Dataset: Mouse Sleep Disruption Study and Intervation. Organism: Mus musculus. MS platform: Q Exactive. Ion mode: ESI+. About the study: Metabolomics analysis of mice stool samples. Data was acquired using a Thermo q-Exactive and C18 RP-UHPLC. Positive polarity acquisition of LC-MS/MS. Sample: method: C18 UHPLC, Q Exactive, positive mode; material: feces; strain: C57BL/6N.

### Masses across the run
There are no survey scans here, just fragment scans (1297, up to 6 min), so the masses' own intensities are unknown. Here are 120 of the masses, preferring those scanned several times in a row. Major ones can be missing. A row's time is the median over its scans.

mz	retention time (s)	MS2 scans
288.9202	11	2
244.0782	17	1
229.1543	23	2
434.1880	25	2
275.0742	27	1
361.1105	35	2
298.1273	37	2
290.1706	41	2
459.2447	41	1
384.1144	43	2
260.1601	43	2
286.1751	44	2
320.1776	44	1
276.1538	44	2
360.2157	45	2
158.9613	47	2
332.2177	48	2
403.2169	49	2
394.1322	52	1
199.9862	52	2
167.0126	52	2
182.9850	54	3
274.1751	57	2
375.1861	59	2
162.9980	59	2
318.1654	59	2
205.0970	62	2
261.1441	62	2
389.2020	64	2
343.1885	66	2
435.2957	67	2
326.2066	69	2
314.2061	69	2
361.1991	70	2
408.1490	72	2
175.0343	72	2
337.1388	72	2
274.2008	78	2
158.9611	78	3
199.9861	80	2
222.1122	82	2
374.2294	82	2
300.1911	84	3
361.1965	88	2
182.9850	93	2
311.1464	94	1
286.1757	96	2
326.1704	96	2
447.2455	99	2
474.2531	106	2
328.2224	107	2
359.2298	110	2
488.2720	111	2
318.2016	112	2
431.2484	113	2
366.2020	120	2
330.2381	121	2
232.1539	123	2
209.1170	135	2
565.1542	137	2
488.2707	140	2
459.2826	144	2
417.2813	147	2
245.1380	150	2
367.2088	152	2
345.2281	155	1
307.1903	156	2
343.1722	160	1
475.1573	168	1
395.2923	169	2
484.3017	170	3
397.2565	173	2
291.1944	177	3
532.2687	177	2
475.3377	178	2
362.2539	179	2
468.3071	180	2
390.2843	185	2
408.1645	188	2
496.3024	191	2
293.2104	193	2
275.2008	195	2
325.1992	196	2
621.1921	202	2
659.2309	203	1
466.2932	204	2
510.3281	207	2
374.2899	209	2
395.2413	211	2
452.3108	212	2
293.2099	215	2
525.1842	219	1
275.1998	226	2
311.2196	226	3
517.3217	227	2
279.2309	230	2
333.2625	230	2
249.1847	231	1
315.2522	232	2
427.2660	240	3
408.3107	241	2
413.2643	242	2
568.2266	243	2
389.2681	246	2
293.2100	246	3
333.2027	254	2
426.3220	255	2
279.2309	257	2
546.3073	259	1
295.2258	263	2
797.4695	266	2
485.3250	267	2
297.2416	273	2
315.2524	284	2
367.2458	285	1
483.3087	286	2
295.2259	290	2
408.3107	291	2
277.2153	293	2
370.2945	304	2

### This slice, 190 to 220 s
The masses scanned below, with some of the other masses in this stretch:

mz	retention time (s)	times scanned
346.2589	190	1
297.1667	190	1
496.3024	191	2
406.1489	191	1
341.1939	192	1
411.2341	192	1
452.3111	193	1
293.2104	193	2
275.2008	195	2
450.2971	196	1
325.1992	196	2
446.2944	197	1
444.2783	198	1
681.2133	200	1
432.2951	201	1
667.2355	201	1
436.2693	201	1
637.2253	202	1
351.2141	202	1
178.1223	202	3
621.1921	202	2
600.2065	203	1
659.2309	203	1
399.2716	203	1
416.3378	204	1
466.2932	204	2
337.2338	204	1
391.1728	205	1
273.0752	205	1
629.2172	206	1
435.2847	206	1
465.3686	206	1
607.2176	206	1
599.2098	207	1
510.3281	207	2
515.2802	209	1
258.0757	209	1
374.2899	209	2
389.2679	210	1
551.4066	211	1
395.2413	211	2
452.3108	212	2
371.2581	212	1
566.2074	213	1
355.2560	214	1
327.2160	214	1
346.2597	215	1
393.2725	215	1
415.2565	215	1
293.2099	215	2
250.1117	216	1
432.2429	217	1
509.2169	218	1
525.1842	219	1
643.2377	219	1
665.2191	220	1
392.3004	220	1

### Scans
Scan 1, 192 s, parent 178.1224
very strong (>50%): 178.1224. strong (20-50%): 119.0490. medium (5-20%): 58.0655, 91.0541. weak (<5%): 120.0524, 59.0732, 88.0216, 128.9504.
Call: Ion formula C11H16NO+; adduct and structure open.
Peak formulas, by exact mass:
m/z 58.0655 C3H8N+ (loss of C8H8O)
m/z 91.0541 C7H7+ (loss of C4H9NO)
m/z 119.0490 C8H7O+ (loss of C3H9N)
m/z 178.1224 C11H16NO+ precursor
Possible structures for C11H16NO [M]+ (probability):
(3-formylphenyl)methyl-trimethylazanium, C[N+](C)(C)Cc1cccc(C=O)c1 0.34
(2-formylphenyl)methyl-trimethylazanium, C[N+](C)(C)Cc1ccccc1C=O 0.27
trimethyl(phenacyl)azanium, C[N+](C)(C)CC(=O)c1ccccc1 0.16
(4-formylphenyl)methyl-trimethylazanium, C[N+](C)(C)Cc1ccc(C=O)cc1 0.04
none of these 0.19

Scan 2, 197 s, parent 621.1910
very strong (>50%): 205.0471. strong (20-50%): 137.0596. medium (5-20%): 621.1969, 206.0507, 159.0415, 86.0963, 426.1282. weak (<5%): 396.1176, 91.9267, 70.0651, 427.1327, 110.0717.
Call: Best ion formula, uncertain: C31H34NaO12+. This scan alone may not settle the call.
Peak formulas, by exact mass:
m/z 137.0596 C8H9O2+
m/z 159.0415 C8H8NaO2+
m/z 205.0471 C9H10NaO4+
m/z 621.1969 C31H34NaO12+ precursor

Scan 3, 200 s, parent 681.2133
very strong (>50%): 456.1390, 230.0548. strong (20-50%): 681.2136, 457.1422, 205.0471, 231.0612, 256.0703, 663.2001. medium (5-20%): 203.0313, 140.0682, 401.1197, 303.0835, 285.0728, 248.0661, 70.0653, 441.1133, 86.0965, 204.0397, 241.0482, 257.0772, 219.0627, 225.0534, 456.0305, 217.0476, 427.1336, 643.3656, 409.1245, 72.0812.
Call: Ion C33H38NaO14+, likely [M+Na]+ of C33H38O14; structure open.
Peak formulas, by exact mass:
m/z 203.0313 C9H8NaO4+
m/z 205.0471 C9H10NaO4+
m/z 217.0476 C10H10NaO4+
m/z 219.0627 C10H12NaO4+
m/z 230.0548 C11H11NaO4+•
m/z 231.0612 C11H12NaO4+
m/z 256.0703 C13H13NaO4+•
m/z 257.0772 C13H14NaO4+
m/z 285.0728 C14H14NaO5+
m/z 303.0835 C14H16NaO6+
m/z 409.1245 C21H22NaO7+
m/z 427.1336 C21H24NaO8+
m/z 441.1133 C21H22NaO9+
m/z 663.2001 C33H36NaO13+ (loss of H2O)
m/z 681.2136 C33H38NaO14+ precursor

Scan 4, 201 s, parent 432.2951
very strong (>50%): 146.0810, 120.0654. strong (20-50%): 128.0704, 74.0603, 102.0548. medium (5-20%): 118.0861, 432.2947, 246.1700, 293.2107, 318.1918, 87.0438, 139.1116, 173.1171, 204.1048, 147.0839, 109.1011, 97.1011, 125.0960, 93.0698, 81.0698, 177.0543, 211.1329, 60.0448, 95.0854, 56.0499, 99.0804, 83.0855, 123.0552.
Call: Best ion formula, uncertain: C22H42NO7+. This scan alone may not settle the call.
Peak formulas, by exact mass:
m/z 56.0499 C3H6N+
m/z 60.0448 C2H6NO+
m/z 74.0603 C3H8NO+
m/z 81.0698 C6H9+
m/z 83.0855 C6H11+
m/z 87.0438 C4H7O2+
m/z 93.0698 C7H9+
m/z 95.0854 C7H11+
m/z 97.1011 C7H13+
m/z 99.0804 C6H11O+
m/z 102.0548 C4H8NO2+
m/z 109.1011 C8H13+
m/z 118.0861 C5H12NO2+
m/z 120.0654 C4H10NO3+
m/z 125.0960 C8H13O+
m/z 128.0704 C6H10NO2+
m/z 139.1116 C9H15O+
m/z 146.0810 C6H12NO3+
m/z 173.1171 C9H17O3+
m/z 177.0543 C10H9O3+
m/z 211.1329 C12H19O3+
m/z 246.1700 C12H24NO4+ (loss of C10H18O3)
m/z 318.1918 C15H28NO6+ (loss of C7H14O)
m/z 432.2947 C22H42NO7+ precursor

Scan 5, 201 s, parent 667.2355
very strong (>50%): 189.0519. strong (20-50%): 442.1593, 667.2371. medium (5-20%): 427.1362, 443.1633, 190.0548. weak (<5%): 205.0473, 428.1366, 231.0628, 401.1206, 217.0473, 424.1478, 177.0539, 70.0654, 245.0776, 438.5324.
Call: Ion C33H40NaO13+, likely [M+Na]+ of C33H40O13; structure open.
Peak formulas, by exact mass:
m/z 189.0519 C9H10NaO3+
m/z 205.0473 C9H10NaO4+
m/z 667.2371 C33H40NaO13+ precursor
Possible structures for C33H40O13 [M+Na]+ (probability):
COc1cc(C2OCC3C(c4cc(OC)c(OC(CO)C(O)c5ccc(OC)c(O)c5OC)c(OC)c4)OCC23)cc(OC)c1O 0.06
COc1cc(C(O)C(CO)Oc2c(OC)cc(C3OCC4C(c5cc(OC)c(O)c(OC)c5)OCC34)cc2OC)cc(OC)c1O 0.05
COc1cc(CC2COC(c3cc(OC)c(OC(CO)C(=O)c4cc(OC)c(O)c(OC)c4)c(OC)c3)C2CO)cc(OC)c1O (in silico) 0.03
none of these 0.86

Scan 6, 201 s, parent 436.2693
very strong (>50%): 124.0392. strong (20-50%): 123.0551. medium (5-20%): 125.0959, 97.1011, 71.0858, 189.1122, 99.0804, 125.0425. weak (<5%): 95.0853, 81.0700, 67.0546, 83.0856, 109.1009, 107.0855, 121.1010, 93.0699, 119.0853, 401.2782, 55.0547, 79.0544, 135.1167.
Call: Best ion formula, uncertain: C24H38NO6+. This spectrum alone may not be enough to confirm it.
Peak formulas, by exact mass:
m/z 67.0546 C5H7+
m/z 71.0858 C5H11+
m/z 81.0700 C6H9+
m/z 95.0853 C7H11+
m/z 97.1011 C7H13+
m/z 99.0804 C6H11O+
m/z 125.0959 C8H13O+
m/z 189.1122 C9H17O4+

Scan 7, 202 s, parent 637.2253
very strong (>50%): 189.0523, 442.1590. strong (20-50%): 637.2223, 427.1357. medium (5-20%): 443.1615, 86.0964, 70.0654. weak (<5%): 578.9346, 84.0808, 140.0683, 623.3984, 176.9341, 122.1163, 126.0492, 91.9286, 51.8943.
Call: Best ion formula, uncertain: C32H38NaO12+. This scan alone may not settle the call.
Peak formulas, by exact mass:
m/z 189.0523 C9H10NaO3+
m/z 637.2223 C32H38NaO12+ precursor
Possible structures for C32H38O12 [M+Na]+ (probability):
buddlenol C, COc1cc(C(O)C(CO)Oc2c(OC)cc(C3OCC4C(c5cc(OC)c(O)c(OC)c5)OCC34)cc2OC)ccc1O 0.21
none of these 0.79

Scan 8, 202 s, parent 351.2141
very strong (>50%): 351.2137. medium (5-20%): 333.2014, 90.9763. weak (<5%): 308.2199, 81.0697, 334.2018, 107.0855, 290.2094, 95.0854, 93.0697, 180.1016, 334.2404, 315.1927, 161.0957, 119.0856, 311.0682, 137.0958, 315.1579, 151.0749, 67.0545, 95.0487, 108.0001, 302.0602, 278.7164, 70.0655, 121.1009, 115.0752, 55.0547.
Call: Mass differences fit 2 H2O to 315.1927. Small ions: 121.1009 C9H13+, 119.0856 C9H11+, 107.0855 C8H11+, 95.0854 C7H11+, 93.0697 C7H9+, 81.0697 C6H9+, 70.0655 C4H8N+, 67.0545 C5H7+, 55.0547 C4H7+.

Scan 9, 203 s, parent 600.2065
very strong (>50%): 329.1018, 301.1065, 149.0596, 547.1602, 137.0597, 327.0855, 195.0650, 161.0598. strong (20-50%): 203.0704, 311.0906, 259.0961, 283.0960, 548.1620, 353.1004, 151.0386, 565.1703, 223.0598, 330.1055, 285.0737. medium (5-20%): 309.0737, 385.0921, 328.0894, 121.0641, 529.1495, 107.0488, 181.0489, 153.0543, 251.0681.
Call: Ion C30H34NO12+, likely [M+NH4]+ of C30H30O12; structure open.
Peak formulas, by exact mass:
m/z 107.0488 C7H7O+
m/z 121.0641 C8H9O+
m/z 137.0597 C8H9O2+
m/z 149.0596 C9H9O2+
m/z 151.0386 C8H7O3+
m/z 153.0543 C8H9O3+
m/z 161.0598 C10H9O2+
m/z 181.0489 C9H9O4+
m/z 195.0650 C10H11O4+
m/z 203.0704 C12H11O3+
m/z 223.0598 C11H11O5+
m/z 251.0681 C16H11O3+
m/z 259.0961 C15H15O4+
m/z 283.0960 C17H15O4+
m/z 285.0737 C16H13O5+
m/z 301.1065 C17H17O5+
m/z 309.0737 C18H13O5+
m/z 311.0906 C18H15O5+
m/z 327.0855 C18H15O6+
m/z 329.1018 C18H17O6+
m/z 353.1004 C20H17O6+
m/z 385.0921 C20H17O8+
m/z 529.1495 C30H25O9+
m/z 547.1602 C30H27O10+ (loss of 2 H2O + NH3)
m/z 565.1703 C30H29O11+ (loss of H2O + NH3)

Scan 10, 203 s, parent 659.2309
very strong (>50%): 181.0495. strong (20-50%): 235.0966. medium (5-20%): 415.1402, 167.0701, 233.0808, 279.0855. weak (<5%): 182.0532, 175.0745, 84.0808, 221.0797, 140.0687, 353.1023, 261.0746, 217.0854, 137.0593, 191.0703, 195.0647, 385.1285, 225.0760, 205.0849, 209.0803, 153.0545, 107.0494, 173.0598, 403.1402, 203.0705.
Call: Comes out with scan 3, and together they fit one molecule, C33H38O14, as [M+Na]+ there and [M+H]+ here. The ion is then C33H39O14+.
Peak formulas, by exact mass:
m/z 167.0701 C9H11O3+
m/z 181.0495 C9H9O4+
m/z 233.0808 C13H13O4+
m/z 235.0966 C13H15O4+
m/z 279.0855 C14H15O6+
m/z 415.1402 C22H23O8+

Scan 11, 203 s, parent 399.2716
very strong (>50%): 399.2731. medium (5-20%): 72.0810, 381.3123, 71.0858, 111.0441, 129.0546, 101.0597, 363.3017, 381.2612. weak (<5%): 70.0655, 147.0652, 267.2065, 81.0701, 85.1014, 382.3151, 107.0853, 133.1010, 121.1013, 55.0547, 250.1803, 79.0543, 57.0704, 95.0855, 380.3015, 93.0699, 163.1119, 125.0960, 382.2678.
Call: Mass differences fit H2O to 381.2612. Small ions: 133.1010 C10H13+, 121.1013 C9H13+, 107.0853 C8H11+, 95.0855 C7H11+, 93.0699 C7H9+, 85.1014 C6H13+, 81.0701 C6H9+, 79.0543 C6H7+, 72.0810 C4H10N+, 71.0858 C5H11+, 70.0655 C4H8N+, 57.0704 C4H9+, 55.0547 C4H7+. Commonly read as 70.0655 (proline immonium), though other structures fit.

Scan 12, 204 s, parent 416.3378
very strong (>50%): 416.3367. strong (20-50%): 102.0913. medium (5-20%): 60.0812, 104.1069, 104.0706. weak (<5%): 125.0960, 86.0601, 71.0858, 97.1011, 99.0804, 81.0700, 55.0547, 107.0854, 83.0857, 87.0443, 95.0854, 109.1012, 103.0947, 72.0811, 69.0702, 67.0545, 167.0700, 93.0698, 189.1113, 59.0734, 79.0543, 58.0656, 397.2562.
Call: Best ion formula, uncertain: C23H46NO5+.
Peak formulas, by exact mass:
m/z 55.0547 C4H7+
m/z 60.0812 C3H10N+
m/z 67.0545 C5H7+
m/z 69.0702 C5H9+
m/z 71.0858 C5H11+
m/z 72.0811 C4H10N+
m/z 81.0700 C6H9+
m/z 83.0857 C6H11+
m/z 86.0601 C4H8NO+
m/z 87.0443 C4H7O2+
m/z 95.0854 C7H11+
m/z 97.1011 C7H13+
m/z 99.0804 C6H11O+
m/z 102.0913 C5H12NO+
m/z 104.0706 C4H10NO2+
m/z 104.1069 C5H14NO+
m/z 107.0854 C8H11+
m/z 109.1012 C8H13+
m/z 125.0960 C8H13O+
m/z 416.3367 C23H46NO5+ precursor

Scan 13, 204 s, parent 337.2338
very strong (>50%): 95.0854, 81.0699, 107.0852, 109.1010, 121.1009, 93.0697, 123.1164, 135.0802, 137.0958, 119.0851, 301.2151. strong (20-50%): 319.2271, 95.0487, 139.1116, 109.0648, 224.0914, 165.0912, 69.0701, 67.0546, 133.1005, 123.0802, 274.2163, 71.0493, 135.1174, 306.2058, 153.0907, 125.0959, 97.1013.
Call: Small ions: 135.1174 C10H15+, 133.1005 C10H13+, 123.1164 C9H15+, 121.1009 C9H13+, 119.0851 C9H11+, 109.1010 C8H13+, 107.0852 C8H11+, 97.1013 C7H13+, 95.0854 C7H11+, 93.0697 C7H9+, 81.0699 C6H9+, 69.0701 C5H9+, 67.0546 C5H7+.

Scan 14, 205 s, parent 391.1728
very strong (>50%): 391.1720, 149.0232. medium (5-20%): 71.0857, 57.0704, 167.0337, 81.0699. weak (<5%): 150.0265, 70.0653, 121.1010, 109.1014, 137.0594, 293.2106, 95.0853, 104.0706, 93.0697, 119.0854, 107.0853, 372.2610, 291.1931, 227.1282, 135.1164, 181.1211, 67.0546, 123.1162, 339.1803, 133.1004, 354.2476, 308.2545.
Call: Best ion formula, uncertain: C19H28NaO7+. Another ion of the same compound would help confirm this.
Peak formulas, by exact mass:
m/z 57.0704 C4H9+
m/z 71.0857 C5H11+
m/z 81.0699 C6H9+
m/z 93.0697 C7H9+
m/z 95.0853 C7H11+
m/z 107.0853 C8H11+
m/z 109.1014 C8H13+
m/z 119.0854 C9H11+
m/z 121.1010 C9H13+
m/z 137.0594 C8H9O2+
m/z 149.0232 C8H5O3+
m/z 167.0337 C8H7O4+
m/z 391.1720 C19H28NaO7+ precursor

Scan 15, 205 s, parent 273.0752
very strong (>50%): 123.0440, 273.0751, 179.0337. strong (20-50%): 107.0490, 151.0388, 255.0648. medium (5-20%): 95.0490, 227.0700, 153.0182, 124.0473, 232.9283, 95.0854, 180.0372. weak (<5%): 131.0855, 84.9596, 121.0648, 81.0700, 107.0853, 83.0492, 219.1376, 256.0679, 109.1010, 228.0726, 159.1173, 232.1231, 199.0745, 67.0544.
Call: Ion formula C15H13O5+; adduct and structure open.
Peak formulas, by exact mass:
m/z 95.0490 C6H7O+ (loss of C9H6O4)
m/z 107.0490 C7H7O+ (loss of C8H6O4)
m/z 123.0440 C7H7O2+ (loss of C8H6O3)
m/z 151.0388 C8H7O3+ (loss of C7H6O2)
m/z 153.0182 C7H5O4+ (loss of C8H8O)
m/z 179.0337 C9H7O4+ (loss of C6H6O)
m/z 227.0700 C14H11O3+ (loss of CH2O2)
m/z 255.0648 C15H11O4+ (loss of H2O)
m/z 273.0751 C15H13O5+ precursor

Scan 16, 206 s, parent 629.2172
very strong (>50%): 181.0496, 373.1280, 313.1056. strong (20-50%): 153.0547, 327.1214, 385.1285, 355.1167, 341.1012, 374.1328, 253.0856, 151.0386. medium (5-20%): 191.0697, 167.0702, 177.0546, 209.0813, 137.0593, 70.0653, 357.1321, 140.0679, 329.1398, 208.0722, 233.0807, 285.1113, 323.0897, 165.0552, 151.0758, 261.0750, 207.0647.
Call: Ranked ion formulas (unconfirmed): C27H37N2O15+, score 0.15. Small ions: 70.0653 C4H8N+.

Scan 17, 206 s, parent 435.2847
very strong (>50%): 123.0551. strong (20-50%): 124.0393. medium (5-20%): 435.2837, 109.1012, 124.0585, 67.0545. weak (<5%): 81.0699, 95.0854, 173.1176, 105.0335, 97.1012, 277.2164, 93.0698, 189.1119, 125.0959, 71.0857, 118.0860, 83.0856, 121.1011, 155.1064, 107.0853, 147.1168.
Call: Best ion formula, uncertain: C24H39N2O5+. This scan alone may not settle the call.
Peak formulas, by exact mass:
m/z 67.0545 C5H7+
m/z 81.0699 C6H9+
m/z 95.0854 C7H11+
m/z 105.0335 C7H5O+
m/z 109.1012 C8H13+
m/z 123.0551 C6H7N2O+
m/z 124.0393 C6H6NO2+
m/z 173.1176 C9H17O3+
m/z 435.2837 C24H39N2O5+ precursor

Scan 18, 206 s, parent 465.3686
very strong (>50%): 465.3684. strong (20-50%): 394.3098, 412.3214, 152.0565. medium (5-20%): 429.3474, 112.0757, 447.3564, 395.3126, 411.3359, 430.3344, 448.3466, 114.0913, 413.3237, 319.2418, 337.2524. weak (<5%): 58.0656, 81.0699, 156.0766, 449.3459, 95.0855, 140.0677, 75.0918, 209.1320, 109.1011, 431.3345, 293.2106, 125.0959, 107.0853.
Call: [M+H]+ of C27H48N2O4; probably 1,3-diaminopropane-CA, CC(CCC(=O)NCCCN)C1CCC2C3C(O)CC4CC(O)CCC4(C)C3CC(O)C12C or a near isomer. Likely class: Steroids and steroid derivatives.
Peak formulas, by exact mass:
m/z 58.0656 C3H8N+
m/z 75.0918 C3H11N2+
m/z 81.0699 C6H9+
m/z 95.0855 C7H11+
m/z 107.0853 C8H11+
m/z 109.1011 C8H13+
m/z 112.0757 C6H10NO+
m/z 114.0913 C6H12NO+
m/z 125.0959 C8H13O+
m/z 209.1320 C16H17+
m/z 293.2106 C18H29O3+ (loss of C9H20N2O)
m/z 319.2418 C24H31+
m/z 337.2524 C24H33O+
m/z 394.3098 C27H40NO+
m/z 411.3359 C27H43N2O+ (loss of 3 H2O)
m/z 412.3214 C27H42NO2+ (loss of 2 H2O + NH3)
m/z 429.3474 C27H45N2O2+ (loss of 2 H2O)
m/z 430.3344 C27H44NO3+ (loss of H2O + NH3)
m/z 447.3564 C27H47N2O3+ (loss of H2O)
m/z 465.3684 C27H49N2O4+ precursor
Possible structures (probability):
1,3-diaminopropane-CA, CC(CCC(=O)NCCCN)C1CCC2C3C(O)CC4CC(O)CCC4(C)C3CC(O)C12C as [M+H]+ 0.11
CC(CCC(=O)NCCCN)C1CCC2C3C(O)C(O)C4CC(O)CCC4(C)C3CCC12C as [M+H]+ (in silico) 0.07
CC(CCC(=O)NC1CC1)C1CCC2C3C(O)CC4CC(O)CCC4(C)C3CC(O)C12C as [M+NH4]+ 0.05
none of these 0.77

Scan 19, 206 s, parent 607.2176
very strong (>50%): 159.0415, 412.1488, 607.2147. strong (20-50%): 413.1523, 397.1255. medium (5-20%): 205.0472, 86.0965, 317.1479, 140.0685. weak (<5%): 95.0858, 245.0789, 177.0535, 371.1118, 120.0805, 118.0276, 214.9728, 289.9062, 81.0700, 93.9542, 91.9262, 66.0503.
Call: Best ion formula, uncertain: C31H36NaO11+. This scan alone may not settle the call.
Peak formulas, by exact mass:
m/z 95.0858 C7H11+
m/z 159.0415 C8H8NaO2+
m/z 177.0535 C10H9O3+
m/z 205.0472 C9H10NaO4+
m/z 607.2147 C31H36NaO11+ precursor
Possible structures for C31H36O11 [M+Na]+ (probability):
COc1cc(C(O)C(CO)Oc2c(OC)cc(C3OC(c4ccc(O)c(OC)c4)C4COCC34)cc2OC)ccc1O 0.08
Hedyotol C, COc1cc(C(O)C(CO)Oc2c(OC)cc(C3OCC4C(c5ccc(O)c(OC)c5)OCC34)cc2OC)ccc1O 0.07
Ficusesquilignan A, COc1cc(C(O)C(CO)Oc2ccc(C3OCC4C(c5cc(OC)c(O)c(OC)c5)OCC34)cc2OC)ccc1O 0.06
COc1cc(C(O)C(OC)Oc2c(OC)cc(C3OCC4C(c5ccc(O)c(OC)c5)OCC34)cc2OC)ccc1O 0.04
COc1ccc(C2OCC3C(c4cc(OC)c(OC(CO)C(O)c5ccc(O)c(OC)c5)c(OC)c4)OCC23)cc1O 0.03
none of these 0.72

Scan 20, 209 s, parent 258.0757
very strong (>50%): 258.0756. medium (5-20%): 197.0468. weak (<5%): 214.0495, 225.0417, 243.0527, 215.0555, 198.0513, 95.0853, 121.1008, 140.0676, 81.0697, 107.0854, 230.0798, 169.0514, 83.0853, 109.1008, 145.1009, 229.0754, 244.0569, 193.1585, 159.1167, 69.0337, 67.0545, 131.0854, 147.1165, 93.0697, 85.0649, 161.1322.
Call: Ion C14H12NO4+, likely [M+H]+ of C14H11NO4; structure open.
Peak formulas, by exact mass:
m/z 197.0468 C12H7NO2+•
m/z 214.0495 C12H8NO3+ (loss of C2H4O)
m/z 225.0417 C13H7NO3+•
m/z 230.0798 C13H12NO3+ (loss of CO)
m/z 243.0527 C13H9NO4+•
m/z 258.0756 C14H12NO4+ precursor
Possible structures for C14H11NO4 [M+H]+ (probability):
COc1ccc2c(c1OC)C(=O)c1c[nH]cc1C2=O (in silico) 0.14
COc1ccc2c(c1OC)C(=CC#N)C=C(O)C2=O 0.12
none of these 0.74

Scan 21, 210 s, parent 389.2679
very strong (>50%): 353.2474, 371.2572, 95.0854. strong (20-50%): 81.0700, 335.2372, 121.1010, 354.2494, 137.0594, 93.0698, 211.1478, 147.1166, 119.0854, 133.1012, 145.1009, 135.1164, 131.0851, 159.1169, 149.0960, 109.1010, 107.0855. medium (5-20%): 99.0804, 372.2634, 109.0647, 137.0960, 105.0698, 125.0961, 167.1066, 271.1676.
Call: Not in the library, but it fragments like Alfaxalone (CC(=O)C1CCC2C3CCC4CC(O)CCC4(C)C3C(=O)CC12C) offset by +56.0262 = +C3H4O. So [M+H]+ of C24H36O4. The formula is firmer than the structure.
Peak formulas, by exact mass:
m/z 81.0700 C6H9+
m/z 93.0698 C7H9+
m/z 95.0854 C7H11+
m/z 105.0698 C8H9+
m/z 107.0855 C8H11+
m/z 109.1010 C8H13+
m/z 119.0854 C9H11+
m/z 121.1010 C9H13+
m/z 125.0961 C8H13O+
m/z 131.0851 C10H11+
m/z 133.1012 C10H13+
m/z 135.1164 C10H15+
m/z 137.0960 C9H13O+
m/z 145.1009 C11H13+
m/z 147.1166 C11H15+
m/z 149.0960 C10H13O+
m/z 159.1169 C12H15+
m/z 211.1478 C16H19+ (loss of C8H18O4)
m/z 271.1676 C18H23O2+ (loss of C6H14O2)
m/z 335.2372 C24H31O+ (loss of 3 H2O)
m/z 353.2474 C24H33O2+ (loss of 2 H2O)
m/z 371.2572 C24H35O3+ (loss of H2O)

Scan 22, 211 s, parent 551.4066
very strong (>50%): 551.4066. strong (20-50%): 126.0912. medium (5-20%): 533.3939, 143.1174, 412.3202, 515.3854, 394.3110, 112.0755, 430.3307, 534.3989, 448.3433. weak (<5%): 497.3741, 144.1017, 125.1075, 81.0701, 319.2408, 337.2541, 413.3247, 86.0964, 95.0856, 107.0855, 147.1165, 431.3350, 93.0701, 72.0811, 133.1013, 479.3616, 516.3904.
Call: Ion C31H55N2O6+, likely [M+H]+ of C31H54N2O6; structure open. Likely class: Steroids and steroid derivatives.
Peak formulas, by exact mass:
m/z 72.0811 C4H10N+
m/z 81.0701 C6H9+
m/z 86.0964 C5H12N+
m/z 93.0701 C7H9+
m/z 95.0856 C7H11+
m/z 107.0855 C8H11+
m/z 112.0755 C6H10NO+
m/z 125.1075 C7H13N2+
m/z 126.0912 C7H12NO+
m/z 133.1013 C10H13+
m/z 143.1174 C7H15N2O+
m/z 144.1017 C7H14NO2+
m/z 147.1165 C11H15+
m/z 430.3307 C27H44NO3+ (loss of C4H11NO3)
m/z 448.3433 C27H46NO4+ (loss of C4H9NO2)
m/z 479.3616 C31H47N2O2+
m/z 497.3741 C31H49N2O3+ (loss of 3 H2O)
m/z 515.3854 C31H51N2O4+ (loss of 2 H2O)
m/z 533.3939 C31H53N2O5+ (loss of H2O)
m/z 534.3989 C31H54N2O5+•
m/z 551.4066 C31H55N2O6+ precursor
Possible structures for C31H54N2O6 [M+H]+ (probability):
CC(CCC(=O)NCCCNCCCC(=O)O)C1CCC2C3C(O)CC4CC(O)CCC4(C)C3CC(O)C12C (in silico) 0.15
none of these 0.85

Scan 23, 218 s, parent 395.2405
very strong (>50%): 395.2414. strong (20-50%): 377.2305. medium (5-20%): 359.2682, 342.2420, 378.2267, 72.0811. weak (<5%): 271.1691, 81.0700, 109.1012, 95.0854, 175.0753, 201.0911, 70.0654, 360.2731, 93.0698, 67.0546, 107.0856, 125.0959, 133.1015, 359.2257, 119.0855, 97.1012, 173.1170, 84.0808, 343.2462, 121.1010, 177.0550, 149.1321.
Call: Mass differences fit H2O to 377.2305. Small ions: 149.1321 C11H17+, 133.1015 C10H13+, 121.1010 C9H13+, 119.0855 C9H11+, 109.1012 C8H13+, 107.0856 C8H11+, 97.1012 C7H13+, 95.0854 C7H11+, 93.0698 C7H9+, 84.0808 C5H10N+, 81.0700 C6H9+, 72.0811 C4H10N+, 70.0654 C4H8N+, 67.0546 C5H7+. Commonly read as 70.0654 (proline immonium), though other structures fit.

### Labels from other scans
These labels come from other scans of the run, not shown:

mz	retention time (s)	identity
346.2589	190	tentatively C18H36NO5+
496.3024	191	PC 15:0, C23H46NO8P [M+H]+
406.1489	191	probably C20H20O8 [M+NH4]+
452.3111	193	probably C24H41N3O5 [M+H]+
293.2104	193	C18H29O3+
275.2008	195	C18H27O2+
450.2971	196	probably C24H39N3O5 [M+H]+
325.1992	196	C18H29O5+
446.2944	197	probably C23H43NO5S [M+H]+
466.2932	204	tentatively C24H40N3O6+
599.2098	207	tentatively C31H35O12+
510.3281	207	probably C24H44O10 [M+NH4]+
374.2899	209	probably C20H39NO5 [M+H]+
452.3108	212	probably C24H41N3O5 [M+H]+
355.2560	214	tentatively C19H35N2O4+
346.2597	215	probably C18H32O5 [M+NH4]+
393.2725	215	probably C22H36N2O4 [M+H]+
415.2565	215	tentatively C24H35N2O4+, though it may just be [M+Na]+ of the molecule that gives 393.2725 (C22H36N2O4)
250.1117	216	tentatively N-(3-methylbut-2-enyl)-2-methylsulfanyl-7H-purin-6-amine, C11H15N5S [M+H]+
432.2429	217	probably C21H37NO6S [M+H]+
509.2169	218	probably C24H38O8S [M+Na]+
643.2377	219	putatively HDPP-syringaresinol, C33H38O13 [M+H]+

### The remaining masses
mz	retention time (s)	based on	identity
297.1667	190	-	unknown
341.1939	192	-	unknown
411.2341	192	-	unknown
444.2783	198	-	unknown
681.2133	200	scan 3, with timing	probably [M+Na]+ of the molecule that gives 659.2309 (C33H38O14)
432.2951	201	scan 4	tentatively C22H42NO7+
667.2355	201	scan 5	probably C33H40O13 [M+Na]+
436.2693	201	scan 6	tentatively C24H38NO6+
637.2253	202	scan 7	tentatively C32H38NaO12+
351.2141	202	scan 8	unknown
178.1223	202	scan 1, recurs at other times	C11H16NO+ (perhaps background, or a peak's tail)
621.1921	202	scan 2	tentatively C31H34NaO12+
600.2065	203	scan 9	probably C30H30O12 [M+NH4]+
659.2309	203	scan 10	probably C33H38O14 [M+H]+
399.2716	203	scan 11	unknown
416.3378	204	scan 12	tentatively C23H46NO5+
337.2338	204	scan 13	unknown
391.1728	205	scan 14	tentatively C19H28NaO7+
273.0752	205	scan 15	C15H13O5+
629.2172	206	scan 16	unknown
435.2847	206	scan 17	tentatively C24H39N2O5+
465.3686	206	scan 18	likely 1,3-diaminopropane-CA or an isomer, C27H48N2O4 [M+H]+
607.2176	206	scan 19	tentatively C31H36NaO11+
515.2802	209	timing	probably [M+Na]+ of the molecule that gives 510.3281 (C24H44O10)
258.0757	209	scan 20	probably C14H11NO4 [M+H]+
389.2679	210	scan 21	probably C24H36O4 [M+H]+
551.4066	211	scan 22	probably C31H54N2O6 [M+H]+
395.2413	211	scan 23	unknown
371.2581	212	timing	probably [M+H-H2O]+ of the molecule that gives 389.2679 (C24H36O4)
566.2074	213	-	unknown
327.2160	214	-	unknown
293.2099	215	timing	probably [M+H-2H2O]+ of the molecule that gives 346.2597 (C18H32O5)
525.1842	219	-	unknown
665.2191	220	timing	probably [M+Na]+ of the molecule that gives 643.2377 (putatively HDPP-syringaresinol)
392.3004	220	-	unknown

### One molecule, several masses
- At 203 s, 2 masses probably come from one molecule, C33H38O14: 659.2309 [M+H]+ and 681.2133 [M+Na]+.
- At 207 s, 2 masses probably come from one molecule, C24H44O10: 510.3281 [M+NH4]+ and 515.2802 [M+Na]+.
- At 210 s, 2 masses probably come from one molecule, C24H36O4: 389.2679 [M+H]+ and 371.2581 [M+H-H2O]+.
- At 215 s, 2 masses probably come from one molecule, C18H32O5: 346.2597 [M+NH4]+ and 293.2099 [M+H-2H2O]+.
- At 219 s, 2 masses probably come from one molecule, putatively HDPP-syringaresinol (C33H38O13): 643.2377 [M+H]+ and 665.2191 [M+Na]+.